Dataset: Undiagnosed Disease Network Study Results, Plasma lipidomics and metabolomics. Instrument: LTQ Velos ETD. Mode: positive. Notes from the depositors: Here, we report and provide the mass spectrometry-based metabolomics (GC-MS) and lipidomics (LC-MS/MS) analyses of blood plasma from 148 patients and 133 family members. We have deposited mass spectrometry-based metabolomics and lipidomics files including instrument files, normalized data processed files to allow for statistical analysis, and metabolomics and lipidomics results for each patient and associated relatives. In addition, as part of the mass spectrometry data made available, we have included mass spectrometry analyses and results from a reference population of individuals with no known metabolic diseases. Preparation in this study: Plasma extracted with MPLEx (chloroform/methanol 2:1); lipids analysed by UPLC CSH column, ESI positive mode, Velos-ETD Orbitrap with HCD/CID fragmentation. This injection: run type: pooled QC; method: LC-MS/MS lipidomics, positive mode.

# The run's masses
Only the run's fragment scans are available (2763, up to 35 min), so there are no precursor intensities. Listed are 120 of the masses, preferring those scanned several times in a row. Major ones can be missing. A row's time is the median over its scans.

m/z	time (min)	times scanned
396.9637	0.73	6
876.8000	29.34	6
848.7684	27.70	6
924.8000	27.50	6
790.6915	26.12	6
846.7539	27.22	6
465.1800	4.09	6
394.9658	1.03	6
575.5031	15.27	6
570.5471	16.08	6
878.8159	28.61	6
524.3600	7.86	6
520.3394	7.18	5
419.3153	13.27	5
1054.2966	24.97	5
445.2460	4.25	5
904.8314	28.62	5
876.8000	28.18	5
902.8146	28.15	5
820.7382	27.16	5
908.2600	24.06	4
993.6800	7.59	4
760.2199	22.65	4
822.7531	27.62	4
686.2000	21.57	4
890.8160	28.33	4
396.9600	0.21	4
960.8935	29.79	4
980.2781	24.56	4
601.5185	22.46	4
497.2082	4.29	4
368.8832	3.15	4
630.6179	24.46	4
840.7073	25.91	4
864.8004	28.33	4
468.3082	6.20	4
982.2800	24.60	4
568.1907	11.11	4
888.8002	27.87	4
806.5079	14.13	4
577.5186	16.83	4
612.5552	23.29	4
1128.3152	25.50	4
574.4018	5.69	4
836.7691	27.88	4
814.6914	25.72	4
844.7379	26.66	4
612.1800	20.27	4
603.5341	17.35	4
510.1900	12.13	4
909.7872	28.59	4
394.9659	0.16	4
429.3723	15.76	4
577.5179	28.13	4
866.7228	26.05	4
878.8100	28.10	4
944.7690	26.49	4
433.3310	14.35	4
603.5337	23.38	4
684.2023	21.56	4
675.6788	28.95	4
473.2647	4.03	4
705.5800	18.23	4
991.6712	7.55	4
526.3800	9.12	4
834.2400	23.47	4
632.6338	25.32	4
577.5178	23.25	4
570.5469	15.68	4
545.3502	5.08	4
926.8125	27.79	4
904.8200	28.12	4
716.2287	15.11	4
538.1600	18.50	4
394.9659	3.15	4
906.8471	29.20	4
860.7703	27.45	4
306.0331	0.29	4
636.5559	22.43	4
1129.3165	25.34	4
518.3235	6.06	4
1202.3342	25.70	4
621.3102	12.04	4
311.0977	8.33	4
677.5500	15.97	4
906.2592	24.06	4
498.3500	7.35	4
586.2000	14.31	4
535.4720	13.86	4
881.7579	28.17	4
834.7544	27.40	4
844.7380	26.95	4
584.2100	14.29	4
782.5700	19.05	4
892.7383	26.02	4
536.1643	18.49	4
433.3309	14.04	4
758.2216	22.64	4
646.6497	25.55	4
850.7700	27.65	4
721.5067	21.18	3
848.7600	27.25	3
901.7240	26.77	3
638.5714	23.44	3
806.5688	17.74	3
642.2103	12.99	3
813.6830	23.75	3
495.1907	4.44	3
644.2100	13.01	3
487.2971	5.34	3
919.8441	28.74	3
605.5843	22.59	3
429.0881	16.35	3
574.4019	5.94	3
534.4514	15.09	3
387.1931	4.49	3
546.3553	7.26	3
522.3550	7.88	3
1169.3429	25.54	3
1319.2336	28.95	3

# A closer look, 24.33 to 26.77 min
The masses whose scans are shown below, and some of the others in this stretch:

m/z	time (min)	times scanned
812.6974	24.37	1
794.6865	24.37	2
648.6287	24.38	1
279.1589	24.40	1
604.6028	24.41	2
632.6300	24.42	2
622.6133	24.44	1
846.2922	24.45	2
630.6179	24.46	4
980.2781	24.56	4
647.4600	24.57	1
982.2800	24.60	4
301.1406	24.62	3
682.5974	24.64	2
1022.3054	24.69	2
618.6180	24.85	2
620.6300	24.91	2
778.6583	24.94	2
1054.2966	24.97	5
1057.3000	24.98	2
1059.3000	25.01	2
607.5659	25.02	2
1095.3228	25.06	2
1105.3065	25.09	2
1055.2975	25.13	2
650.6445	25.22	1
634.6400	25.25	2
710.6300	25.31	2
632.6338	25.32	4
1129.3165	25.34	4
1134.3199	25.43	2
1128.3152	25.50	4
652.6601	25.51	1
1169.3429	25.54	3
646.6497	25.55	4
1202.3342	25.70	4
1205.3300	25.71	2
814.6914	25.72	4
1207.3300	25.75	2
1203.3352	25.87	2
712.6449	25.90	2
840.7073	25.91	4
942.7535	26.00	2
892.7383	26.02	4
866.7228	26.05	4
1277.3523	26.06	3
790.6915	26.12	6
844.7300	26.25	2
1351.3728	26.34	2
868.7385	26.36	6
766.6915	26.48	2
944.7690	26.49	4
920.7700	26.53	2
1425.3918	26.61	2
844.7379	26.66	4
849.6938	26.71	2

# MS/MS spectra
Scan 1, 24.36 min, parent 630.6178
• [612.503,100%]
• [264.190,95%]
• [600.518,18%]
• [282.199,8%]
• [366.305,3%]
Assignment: Ion formula C42H80NO2+; adduct and structure open. A better scan would help confirm this. Much of the strong signal is not assigned to this ion.

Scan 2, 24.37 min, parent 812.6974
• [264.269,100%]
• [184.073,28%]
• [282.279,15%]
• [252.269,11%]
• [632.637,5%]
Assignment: hexosylceramide; HexCer 18:1;O2/24:0; C48H93NO8; [M+H]+.
Fragment ions: 282.279 = C18H36NO+; 264.269 = C18H34N+; 252.269 = C17H34N+

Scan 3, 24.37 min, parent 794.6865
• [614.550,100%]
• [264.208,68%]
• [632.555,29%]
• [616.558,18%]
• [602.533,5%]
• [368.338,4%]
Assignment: Ion C48H92NO7+, likely [M+H-H2O]+ of C48H93NO8; structure open. A better scan would help confirm this.
Fragment ions: 264.208 = C17H28O2+•

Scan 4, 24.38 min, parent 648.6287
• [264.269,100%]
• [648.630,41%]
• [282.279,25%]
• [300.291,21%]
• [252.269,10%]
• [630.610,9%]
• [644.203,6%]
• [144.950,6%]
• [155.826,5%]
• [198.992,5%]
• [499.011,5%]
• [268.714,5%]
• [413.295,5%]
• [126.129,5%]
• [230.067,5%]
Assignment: Lipid: Cer 18:1;O2/24:1 (C42H81NO3, [M+H]+).
Fragment ions: 648.630 = C42H82NO3+ (precursor); 282.279 = C18H36NO+; 264.269 = C18H34N+; 252.269 = C17H34N+

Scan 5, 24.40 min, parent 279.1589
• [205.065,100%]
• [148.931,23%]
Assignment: Tentative composition C16H23O4+. Much of the strong signal is not assigned to this ion.

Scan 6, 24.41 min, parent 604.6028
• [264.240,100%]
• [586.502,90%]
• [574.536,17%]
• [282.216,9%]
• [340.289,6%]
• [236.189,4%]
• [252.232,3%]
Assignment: Ion formula C40H78NO2+; adduct and structure open. A better scan would help confirm this. Much of the strong signal is not assigned to this ion.

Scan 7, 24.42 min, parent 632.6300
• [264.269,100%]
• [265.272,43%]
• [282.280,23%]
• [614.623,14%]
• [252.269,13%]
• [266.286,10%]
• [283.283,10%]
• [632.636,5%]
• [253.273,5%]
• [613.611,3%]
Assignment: [M+H-H2O]+ of Cer 18:1;O2/24:0, C42H83NO3 (rule-based lipid annotation).
Fragment ions: 632.636 = C42H82NO2+ (precursor); 614.623 = C42H80NO+ (H2O lost); 282.280 = C18H36NO+; 264.269 = C18H34N+; 252.269 = C17H34N+

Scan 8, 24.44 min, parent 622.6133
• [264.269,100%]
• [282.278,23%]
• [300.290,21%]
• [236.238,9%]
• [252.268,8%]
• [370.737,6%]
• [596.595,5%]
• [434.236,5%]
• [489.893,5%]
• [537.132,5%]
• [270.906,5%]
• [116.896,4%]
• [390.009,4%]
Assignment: Fragments are those of a ceramide. Mass fits Cer 18:1;O2/22:0, C40H79NO3, as [M+H]+.
Fragment ions: 596.595 = C38H78NO3+ (C2H2 lost); 300.290 = C18H38NO2+; 264.269 = C18H34N+; 252.268 = C17H34N+; 236.238 = C16H30N+

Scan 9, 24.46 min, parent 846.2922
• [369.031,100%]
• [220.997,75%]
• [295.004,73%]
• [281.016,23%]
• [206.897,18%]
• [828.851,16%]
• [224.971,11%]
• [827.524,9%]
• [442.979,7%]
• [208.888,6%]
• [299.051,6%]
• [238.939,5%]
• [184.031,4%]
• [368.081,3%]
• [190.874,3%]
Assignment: Reads as siloxane background ion. A better scan would help confirm this.

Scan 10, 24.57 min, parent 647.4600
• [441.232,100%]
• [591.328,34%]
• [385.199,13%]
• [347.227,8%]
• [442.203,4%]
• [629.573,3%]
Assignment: Ion formula C42H64O3P+; adduct and structure open. A better scan would help confirm this. Much of the strong signal is not assigned to this ion.

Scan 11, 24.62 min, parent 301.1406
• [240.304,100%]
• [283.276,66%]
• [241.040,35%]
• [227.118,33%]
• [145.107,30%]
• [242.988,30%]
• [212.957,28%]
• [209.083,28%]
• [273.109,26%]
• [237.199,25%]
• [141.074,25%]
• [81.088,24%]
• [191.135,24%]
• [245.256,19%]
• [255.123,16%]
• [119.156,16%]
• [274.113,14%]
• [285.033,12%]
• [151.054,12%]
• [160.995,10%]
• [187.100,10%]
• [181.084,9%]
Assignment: Ion formula C16H22NaO4+; adduct and structure open. This ion alone may not settle the call. Much of the strong signal is not assigned to this ion.

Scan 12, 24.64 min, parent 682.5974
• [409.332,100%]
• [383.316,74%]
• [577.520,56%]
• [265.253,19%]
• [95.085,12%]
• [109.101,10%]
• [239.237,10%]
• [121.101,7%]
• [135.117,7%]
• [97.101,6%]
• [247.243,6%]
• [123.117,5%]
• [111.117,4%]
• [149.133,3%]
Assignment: [M+NH4]+ of TG 38:1, C41H76O6 (rule-based lipid annotation).
Fragment ions: 577.520 = C37H69O4+ (C4H11NO2 lost); 409.332 = C25H45O4+; 383.316 = C23H43O4+; 265.253 = C18H33O+; 247.243 = C18H31+; 239.237 = C16H31O+; 135.117 = C10H15+; 123.117 = C9H15+; 121.101 = C9H13+; 111.117 = C8H15+; 109.101 = C8H13+; 97.101 = C7H13+; 95.085 = C7H11+

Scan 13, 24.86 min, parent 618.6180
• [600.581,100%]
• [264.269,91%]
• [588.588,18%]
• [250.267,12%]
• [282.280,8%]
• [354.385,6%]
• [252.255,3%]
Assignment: The fragments point to ceramide: Cer 18:1;O2/23:0, C41H81NO3, [M+H-H2O]+. Double-bond positions are not determined.
Fragment ions: 282.280 = C18H36NO+; 264.269 = C18H34N+

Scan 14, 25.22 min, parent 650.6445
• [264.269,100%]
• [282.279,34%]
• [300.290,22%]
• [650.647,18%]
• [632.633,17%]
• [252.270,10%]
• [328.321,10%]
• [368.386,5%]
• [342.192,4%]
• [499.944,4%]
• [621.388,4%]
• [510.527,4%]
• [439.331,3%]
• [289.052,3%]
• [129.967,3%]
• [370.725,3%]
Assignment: The fragments point to ceramide: Cer 18:1;O2/24:0, C42H83NO3, [M+H]+.
Fragment ions: 650.647 = C42H84NO3+ (precursor); 632.633 = C42H82NO2+ (H2O lost); 328.321 = C20H42NO2+; 300.290 = C18H38NO2+; 282.279 = C18H36NO+; 264.269 = C18H34N+; 252.270 = C17H34N+

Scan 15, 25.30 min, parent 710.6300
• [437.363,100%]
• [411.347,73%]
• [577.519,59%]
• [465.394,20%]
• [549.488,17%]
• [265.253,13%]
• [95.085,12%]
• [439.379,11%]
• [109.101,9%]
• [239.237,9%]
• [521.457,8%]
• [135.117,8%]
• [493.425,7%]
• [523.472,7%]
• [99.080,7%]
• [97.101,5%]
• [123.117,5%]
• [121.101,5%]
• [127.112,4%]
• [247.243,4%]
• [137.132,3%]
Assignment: Lipid: TG 40:1 (C43H80O6, [M+NH4]+).
Fragment ions: 577.519 = C37H69O4+ (C6H15NO2 lost); 549.488 = C35H65O4+ (C8H19NO2 lost); 523.472 = C33H63O4+ (C10H21NO2 lost); 521.457 = C33H61O4+ (C10H23NO2 lost); 493.425 = C31H57O4+; 465.394 = C29H53O4+; 439.379 = C27H51O4+; 437.363 = C27H49O4+; 411.347 = C25H47O4+; 265.253 = C18H33O+; 239.237 = C16H31O+; 135.117 = C10H15+; 127.112 = C8H15O+; 123.117 = C9H15+; 121.101 = C9H13+; 109.101 = C8H13+; 99.080 = C6H11O+; 97.101 = C7H13+; 95.085 = C7H11+

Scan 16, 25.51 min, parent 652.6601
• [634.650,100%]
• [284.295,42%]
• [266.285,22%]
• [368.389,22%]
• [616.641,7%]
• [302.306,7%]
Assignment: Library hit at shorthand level: Cer 42:0;O2 | C42H85NO3 | [M+H]+.
Fragment ions: 634.650 = C42H84NO2+ (H2O lost); 616.641 = C42H82NO+ (2 H2O lost); 368.389 = C24H50NO+; 302.306 = C18H40NO2+; 284.295 = C18H38NO+; 266.285 = C18H36N+

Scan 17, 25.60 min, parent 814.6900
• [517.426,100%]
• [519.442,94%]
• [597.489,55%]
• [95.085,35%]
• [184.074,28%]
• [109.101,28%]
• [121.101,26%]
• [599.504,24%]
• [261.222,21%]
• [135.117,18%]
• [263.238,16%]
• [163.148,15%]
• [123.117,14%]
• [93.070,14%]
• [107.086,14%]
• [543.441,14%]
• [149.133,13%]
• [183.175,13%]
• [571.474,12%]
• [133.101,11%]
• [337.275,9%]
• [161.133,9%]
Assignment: [M+NH4]+ of TG 48:5, C51H88O6 (rule-based lipid annotation).
Fragment ions: 599.504 = C39H67O4+; 597.489 = C39H65O4+; 571.474 = C37H63O4+; 543.441 = C35H59O4+; 519.442 = C33H59O4+; 517.426 = C33H57O4+; 337.275 = C21H37O3+; 263.238 = C18H31O+; 261.222 = C18H29O+; 183.175 = C12H23O+; 163.148 = C12H19+; 161.133 = C12H17+; 149.133 = C11H17+; 135.117 = C10H15+; 133.101 = C10H13+; 123.117 = C9H15+; 121.101 = C9H13+; 109.101 = C8H13+; 107.086 = C8H11+; 95.085 = C7H11+; 93.070 = C7H9+

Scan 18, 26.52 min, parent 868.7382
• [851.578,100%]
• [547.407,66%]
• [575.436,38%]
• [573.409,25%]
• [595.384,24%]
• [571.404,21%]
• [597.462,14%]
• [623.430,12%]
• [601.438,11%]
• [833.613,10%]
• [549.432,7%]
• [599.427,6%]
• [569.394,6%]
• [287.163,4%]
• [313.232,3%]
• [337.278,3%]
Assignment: Tentative composition C55H98NO6+. Much of the strong signal is not assigned to this ion.

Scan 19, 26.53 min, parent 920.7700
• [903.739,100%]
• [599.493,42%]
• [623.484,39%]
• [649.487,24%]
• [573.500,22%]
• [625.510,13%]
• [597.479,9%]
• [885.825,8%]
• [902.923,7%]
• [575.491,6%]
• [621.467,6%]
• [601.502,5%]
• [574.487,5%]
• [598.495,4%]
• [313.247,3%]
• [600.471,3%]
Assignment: Ion formula C59H102NO6+; adduct and structure open.

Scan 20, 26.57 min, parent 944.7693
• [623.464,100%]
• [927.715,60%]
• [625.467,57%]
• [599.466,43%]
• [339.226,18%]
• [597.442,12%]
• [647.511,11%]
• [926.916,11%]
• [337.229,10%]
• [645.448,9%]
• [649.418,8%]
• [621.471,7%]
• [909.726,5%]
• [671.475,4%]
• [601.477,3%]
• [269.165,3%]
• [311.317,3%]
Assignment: Tentative composition C61H102NO6+. A better scan would help confirm this.

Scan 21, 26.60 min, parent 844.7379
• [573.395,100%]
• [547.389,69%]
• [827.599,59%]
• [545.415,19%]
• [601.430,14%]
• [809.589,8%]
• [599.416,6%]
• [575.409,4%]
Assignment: Tentative composition C53H98NO6+. Much of the strong signal is not assigned to this ion.

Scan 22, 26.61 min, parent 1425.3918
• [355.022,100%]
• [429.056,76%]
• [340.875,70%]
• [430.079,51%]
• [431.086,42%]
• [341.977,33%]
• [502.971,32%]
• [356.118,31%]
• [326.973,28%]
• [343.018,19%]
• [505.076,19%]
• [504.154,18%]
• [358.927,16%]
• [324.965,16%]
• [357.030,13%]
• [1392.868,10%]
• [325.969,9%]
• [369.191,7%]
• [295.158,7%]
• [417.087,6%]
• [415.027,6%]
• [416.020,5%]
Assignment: Reads as siloxane background ion. A better scan would help confirm this.

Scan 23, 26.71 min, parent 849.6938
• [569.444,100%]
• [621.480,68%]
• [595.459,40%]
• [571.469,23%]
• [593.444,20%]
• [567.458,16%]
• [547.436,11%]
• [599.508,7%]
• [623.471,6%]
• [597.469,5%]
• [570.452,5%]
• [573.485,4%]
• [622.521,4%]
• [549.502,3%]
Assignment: Ion formula C53H94NaO6+; adduct and structure open. This ion alone may not settle the call.

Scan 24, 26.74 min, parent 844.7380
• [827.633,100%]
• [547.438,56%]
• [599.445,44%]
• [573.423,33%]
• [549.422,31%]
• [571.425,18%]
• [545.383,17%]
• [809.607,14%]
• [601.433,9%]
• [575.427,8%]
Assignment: Tentative composition C53H98NO6+. Much of the strong signal is not assigned to this ion.

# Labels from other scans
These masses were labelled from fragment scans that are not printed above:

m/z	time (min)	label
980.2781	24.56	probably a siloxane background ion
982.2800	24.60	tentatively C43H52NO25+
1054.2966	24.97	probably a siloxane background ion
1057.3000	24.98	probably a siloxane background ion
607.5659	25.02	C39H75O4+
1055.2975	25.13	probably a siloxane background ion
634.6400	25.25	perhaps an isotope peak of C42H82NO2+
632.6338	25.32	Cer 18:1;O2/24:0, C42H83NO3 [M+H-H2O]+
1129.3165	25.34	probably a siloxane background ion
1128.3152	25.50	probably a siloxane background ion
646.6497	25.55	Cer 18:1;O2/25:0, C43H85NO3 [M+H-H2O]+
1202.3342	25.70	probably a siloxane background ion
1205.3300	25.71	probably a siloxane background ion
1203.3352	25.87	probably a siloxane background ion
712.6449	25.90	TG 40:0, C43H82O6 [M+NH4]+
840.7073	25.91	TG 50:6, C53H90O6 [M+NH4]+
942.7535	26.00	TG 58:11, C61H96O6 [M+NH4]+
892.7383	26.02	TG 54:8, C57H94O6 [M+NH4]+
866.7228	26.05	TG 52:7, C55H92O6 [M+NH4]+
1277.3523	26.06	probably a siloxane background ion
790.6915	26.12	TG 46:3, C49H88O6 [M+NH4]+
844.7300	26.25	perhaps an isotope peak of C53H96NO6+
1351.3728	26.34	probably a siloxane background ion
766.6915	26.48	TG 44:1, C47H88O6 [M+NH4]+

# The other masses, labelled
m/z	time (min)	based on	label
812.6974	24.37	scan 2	HexCer 18:1;O2/24:0, C48H93NO8 [M+H]+
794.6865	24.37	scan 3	probably C48H93NO8 [M+H-H2O]+
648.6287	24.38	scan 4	Cer 18:1;O2/24:1, C42H81NO3 [M+H]+
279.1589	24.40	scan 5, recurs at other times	tentatively C16H23O4+ (the spectrum may be mixed) (perhaps background, or a peak's tail)
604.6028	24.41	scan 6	probably C40H78NO2+ (the spectrum may be mixed)
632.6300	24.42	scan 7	Cer 18:1;O2/24:0, C42H83NO3 [M+H-H2O]+
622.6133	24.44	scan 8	Cer 18:1;O2/22:0, C40H79NO3 [M+H]+
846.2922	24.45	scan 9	probably a siloxane background ion
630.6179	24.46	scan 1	probably C42H80NO2+ (the spectrum may be mixed)
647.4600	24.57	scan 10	probably C42H64O3P+ (the spectrum may be mixed)
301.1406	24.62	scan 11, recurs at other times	probably C16H22NaO4+ (the spectrum may be mixed) (perhaps background, or a peak's tail)
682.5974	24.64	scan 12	TG 38:1, C41H76O6 [M+NH4]+
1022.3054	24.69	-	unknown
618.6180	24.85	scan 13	Cer 18:1;O2/23:0, C41H81NO3 [M+H-H2O]+
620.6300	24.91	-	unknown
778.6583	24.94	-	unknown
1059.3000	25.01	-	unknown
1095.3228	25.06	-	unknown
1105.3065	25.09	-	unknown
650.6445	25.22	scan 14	Cer 18:1;O2/24:0, C42H83NO3 [M+H]+
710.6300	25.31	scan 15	TG 40:1, C43H80O6 [M+NH4]+
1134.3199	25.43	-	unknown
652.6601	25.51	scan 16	putatively Cer 42:0;O2, C42H85NO3 [M+H]+
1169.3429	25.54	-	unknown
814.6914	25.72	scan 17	TG 48:5, C51H88O6 [M+NH4]+
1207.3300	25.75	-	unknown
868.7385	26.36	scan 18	tentatively C55H98NO6+ (the spectrum may be mixed)
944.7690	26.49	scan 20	tentatively C61H102NO6+
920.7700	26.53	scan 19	probably C59H102NO6+
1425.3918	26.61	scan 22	probably a siloxane background ion
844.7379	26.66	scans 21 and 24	tentatively C53H98NO6+ (the spectrum may be mixed)
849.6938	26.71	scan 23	probably C53H94NaO6+